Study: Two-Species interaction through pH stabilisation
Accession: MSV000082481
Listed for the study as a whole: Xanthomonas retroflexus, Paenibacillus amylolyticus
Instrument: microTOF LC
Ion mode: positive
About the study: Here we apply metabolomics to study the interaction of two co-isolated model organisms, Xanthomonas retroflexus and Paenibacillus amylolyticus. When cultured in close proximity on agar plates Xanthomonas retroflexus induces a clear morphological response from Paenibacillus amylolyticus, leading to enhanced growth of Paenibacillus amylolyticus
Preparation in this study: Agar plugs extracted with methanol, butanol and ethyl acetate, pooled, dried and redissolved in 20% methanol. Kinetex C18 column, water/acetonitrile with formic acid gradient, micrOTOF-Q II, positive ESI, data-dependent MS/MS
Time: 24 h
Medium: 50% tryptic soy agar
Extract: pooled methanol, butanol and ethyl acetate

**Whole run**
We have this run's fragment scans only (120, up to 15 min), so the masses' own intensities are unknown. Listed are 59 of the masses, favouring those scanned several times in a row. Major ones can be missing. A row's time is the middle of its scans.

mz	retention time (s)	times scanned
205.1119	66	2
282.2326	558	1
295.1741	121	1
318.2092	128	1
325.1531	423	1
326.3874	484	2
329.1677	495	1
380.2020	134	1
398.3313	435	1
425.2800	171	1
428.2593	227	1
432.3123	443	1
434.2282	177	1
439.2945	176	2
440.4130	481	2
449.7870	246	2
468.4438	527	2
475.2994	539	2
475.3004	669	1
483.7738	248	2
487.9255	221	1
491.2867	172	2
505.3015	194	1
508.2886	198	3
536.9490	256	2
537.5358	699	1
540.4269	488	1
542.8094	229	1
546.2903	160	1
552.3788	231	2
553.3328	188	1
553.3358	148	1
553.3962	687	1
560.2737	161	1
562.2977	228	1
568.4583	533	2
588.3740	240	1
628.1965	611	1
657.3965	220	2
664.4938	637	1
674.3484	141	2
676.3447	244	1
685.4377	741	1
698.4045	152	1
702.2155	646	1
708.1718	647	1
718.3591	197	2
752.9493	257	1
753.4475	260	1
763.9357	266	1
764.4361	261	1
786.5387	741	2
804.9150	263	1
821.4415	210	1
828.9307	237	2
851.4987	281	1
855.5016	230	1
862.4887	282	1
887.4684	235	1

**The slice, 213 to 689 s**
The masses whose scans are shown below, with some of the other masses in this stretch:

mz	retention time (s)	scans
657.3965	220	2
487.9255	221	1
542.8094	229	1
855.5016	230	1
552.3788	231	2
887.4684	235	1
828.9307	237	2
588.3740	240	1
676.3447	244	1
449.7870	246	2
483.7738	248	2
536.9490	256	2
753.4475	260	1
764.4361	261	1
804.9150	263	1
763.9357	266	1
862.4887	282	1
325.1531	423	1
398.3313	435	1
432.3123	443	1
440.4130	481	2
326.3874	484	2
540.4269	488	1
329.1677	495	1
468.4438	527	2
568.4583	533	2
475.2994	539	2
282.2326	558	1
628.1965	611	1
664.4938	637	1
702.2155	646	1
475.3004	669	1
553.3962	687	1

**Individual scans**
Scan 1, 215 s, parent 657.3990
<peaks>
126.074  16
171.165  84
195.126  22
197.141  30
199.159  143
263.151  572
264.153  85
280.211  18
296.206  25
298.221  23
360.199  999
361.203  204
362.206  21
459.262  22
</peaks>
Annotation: [M+H]+ of C34H52N6O7; a weak lead is CC(C)C(N)C(=O)NC(C(=O)NC(C(=O)N1CCCC1C(=O)N1CCCC1C(=O)NC(Cc1ccccc1)C(=O)O)C(C)C)C(C)C or something close to it. Class: Polypeptides. This scan alone may not settle the call.

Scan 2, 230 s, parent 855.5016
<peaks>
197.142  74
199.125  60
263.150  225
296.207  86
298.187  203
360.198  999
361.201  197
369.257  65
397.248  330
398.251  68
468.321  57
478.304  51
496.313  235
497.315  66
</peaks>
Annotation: Likely formula C43H66N8O10 ([M+H]+, ion C43H67N8O10+).
Ranked candidates for C43H66N8O10 [M+H]+: CC(C)C(NC(=O)C(NC(=O)C1CCCN1C(=O)C(N)C(C)O)C(C)C)C(=O)NC(C(=O)N1CCCC1C(=O)N1CCCC1C(=O)NC(Cc1ccccc1)C(=O)O)C(C)C (0.16); something else (0.84)

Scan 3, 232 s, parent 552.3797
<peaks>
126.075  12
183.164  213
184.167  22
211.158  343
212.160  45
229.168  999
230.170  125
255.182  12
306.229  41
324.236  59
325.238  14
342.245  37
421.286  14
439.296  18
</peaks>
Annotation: Likely formula C28H49N5O6 ([M+H]+, ion C28H50N5O6+). This scan alone may not settle the call.
Ranked candidates for C28H49N5O6 [M+H]+: CCC(C)C(N)C(=O)N1CCCC1C(=O)NC(C(=O)N1CCCC1C(=O)NC(C(=O)O)C(C)CC)C(C)CC (in silico) (0.11); CC(C)CC(N)C(=O)N1CCCC1C(=O)NC(CC(C)C)C(=O)N1CCCC1C(=O)NC(CC(C)C)C(=O)O (0.04); something else (0.85)
Fragment ions: 229.168 C10H21N4O2+; 324.236 C15H34NO6+

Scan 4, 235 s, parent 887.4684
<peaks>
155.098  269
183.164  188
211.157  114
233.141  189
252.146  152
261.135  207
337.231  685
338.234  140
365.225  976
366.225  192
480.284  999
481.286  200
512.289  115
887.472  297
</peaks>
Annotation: Likely formula C46H62N8O10 ([M+H]+, ion C46H63N8O10+). This scan alone may not settle the call.
Ranked candidates for C46H62N8O10 [M+H]+: CCC(C)C(NC(=O)C1CCCN1C(=O)CNC(=O)C1CCCN1C(=O)C(Cc1ccccc1)NC(=O)C1CCCN1C(=O)C(N)Cc1ccc(O)cc1)C(=O)N1CCCC1C(=O)O (0.26); something else (0.74)
Fragment ions: 211.157 C10H19N4O+; 887.472 C46H63N8O10+ precursor

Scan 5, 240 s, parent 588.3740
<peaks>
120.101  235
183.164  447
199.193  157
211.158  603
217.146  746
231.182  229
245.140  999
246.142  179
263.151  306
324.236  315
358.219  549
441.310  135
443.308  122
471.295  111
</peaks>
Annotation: Likely formula C31H49N5O6 ([M+H]+, ion C31H50N5O6+). Class: Polypeptides. This scan alone may not settle the call.
Ranked candidates for C31H49N5O6 [M+H]+: CCC(C)C(NC(=O)C(NC(=O)C1CCCN1C(=O)C(N)Cc1ccccc1)C(C)CC)C(=O)NC(C(=O)O)C(C)C (0.12); CCC(C)C(NC(=O)C1CCCN1C(=O)C(N)Cc1ccccc1)C(=O)NC(CC(C)C)C(=O)NC(C(=O)O)C(C)C (0.03); something else (0.85)
Fragment ions: 199.193 C10H23N4+; 231.182 C10H23N4O2+; 324.236 C22H30NO+; 471.295 C26H39N4O4+

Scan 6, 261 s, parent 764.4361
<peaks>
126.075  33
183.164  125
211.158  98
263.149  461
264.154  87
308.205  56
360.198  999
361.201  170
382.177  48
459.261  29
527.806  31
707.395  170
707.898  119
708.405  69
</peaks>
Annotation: Best ion formula, uncertain: C38H59N7NaO8+. Another ion of the same compound would help confirm this.
Fragment ions: 707.395 C37H56N4NaO8+ loss of CH3N3

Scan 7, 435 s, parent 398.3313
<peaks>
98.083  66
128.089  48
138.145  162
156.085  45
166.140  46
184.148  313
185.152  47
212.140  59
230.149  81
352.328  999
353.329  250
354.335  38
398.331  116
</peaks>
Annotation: Best ion formula, uncertain: C23H44NO4+. This scan alone may not settle the call.

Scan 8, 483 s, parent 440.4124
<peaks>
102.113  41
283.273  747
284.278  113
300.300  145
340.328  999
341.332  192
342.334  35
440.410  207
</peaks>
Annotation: Best ion formula, uncertain: C27H54NO3+. This scan alone may not settle the call. Some main peaks are unassigned, so the spectrum may be mixed.

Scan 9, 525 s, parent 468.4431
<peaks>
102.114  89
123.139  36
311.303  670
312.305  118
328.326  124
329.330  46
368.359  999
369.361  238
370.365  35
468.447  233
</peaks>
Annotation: Best ion formula, uncertain: C29H58NO3+. This scan alone may not settle the call. Some main peaks are unassigned, so the spectrum may be mixed.

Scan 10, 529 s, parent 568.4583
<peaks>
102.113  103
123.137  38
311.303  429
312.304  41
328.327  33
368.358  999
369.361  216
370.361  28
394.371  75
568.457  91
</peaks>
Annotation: Likely formula C33H61NO6 ([M+H]+, ion C33H62NO6+).
Ranked candidates for C33H61NO6 [M+H]+: CCCCCCCCCCCCCCCCCC(=O)OCCN1C(C)(C)CC(OC(=O)CCC(=O)O)CC1(C)C (in silico) (0.22); something else (0.78)
Fragment ions: 368.358 C23H46NO2+; 394.371 C25H48NO2+; 568.457 C33H62NO6+ precursor

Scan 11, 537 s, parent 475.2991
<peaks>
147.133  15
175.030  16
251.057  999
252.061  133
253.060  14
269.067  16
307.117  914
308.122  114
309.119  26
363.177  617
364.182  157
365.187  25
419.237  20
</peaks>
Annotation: The ion is C28H44O4P+. This scan alone may not settle the call. Some main peaks are unassigned, so the spectrum may be mixed.

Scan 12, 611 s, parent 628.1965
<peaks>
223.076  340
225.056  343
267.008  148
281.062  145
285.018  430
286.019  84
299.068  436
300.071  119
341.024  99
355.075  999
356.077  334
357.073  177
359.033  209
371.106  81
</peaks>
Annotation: Reads as siloxane background ion. This scan alone may not settle the call.

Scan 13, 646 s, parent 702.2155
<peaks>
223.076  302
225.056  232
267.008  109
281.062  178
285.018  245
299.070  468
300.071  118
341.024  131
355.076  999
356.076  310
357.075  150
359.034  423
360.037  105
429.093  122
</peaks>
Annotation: Reads as siloxane background ion. This scan alone may not settle the call.

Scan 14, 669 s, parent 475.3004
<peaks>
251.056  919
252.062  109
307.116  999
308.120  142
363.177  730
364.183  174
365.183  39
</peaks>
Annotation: The ion is C28H44O4P+. This scan alone may not settle the call. Some main peaks are unassigned, so the spectrum may be mixed.

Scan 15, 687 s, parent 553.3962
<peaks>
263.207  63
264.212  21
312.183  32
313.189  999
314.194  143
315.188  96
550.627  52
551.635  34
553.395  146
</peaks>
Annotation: Best ion formula, uncertain: C30H58NaO5S+. This scan alone may not settle the call. Some main peaks are unassigned, so the spectrum may be mixed.

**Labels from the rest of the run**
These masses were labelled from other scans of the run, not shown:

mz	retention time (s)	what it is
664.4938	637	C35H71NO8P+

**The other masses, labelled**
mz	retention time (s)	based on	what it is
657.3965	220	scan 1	tentatively CC(C)C(N)C(=O)NC(C(=O)NC(C(=O)N1CCCC1C(=O)N1CCCC1C(=O)NC(Cc1ccccc1)C(=O)O)C(C)C)C(C)C or an isomer, C34H52N6O7 [M+H]+
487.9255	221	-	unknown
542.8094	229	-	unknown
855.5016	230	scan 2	probably C43H66N8O10 [M+H]+
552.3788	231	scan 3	probably C28H49N5O6 [M+H]+
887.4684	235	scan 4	probably C46H62N8O10 [M+H]+
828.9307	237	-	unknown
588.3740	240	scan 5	probably C31H49N5O6 [M+H]+
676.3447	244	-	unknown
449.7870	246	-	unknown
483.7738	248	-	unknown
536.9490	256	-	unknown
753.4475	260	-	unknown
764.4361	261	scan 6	tentatively C38H59N7NaO8+
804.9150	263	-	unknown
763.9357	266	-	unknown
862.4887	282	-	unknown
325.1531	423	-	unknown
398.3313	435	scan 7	tentatively C23H44NO4+
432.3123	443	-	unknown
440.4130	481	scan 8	tentatively C27H54NO3+ (the spectrum may be mixed)
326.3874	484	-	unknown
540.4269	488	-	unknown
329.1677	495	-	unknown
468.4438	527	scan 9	tentatively C29H58NO3+ (the spectrum may be mixed)
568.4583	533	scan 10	probably C33H61NO6 [M+H]+
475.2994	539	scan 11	probably C28H44O4P+ (the spectrum may be mixed)
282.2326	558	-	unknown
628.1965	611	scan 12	probably a siloxane background ion
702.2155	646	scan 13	probably a siloxane background ion
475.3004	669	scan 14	probably C28H44O4P+ (the spectrum may be mixed)
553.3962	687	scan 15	tentatively C30H58NaO5S+ (the spectrum may be mixed)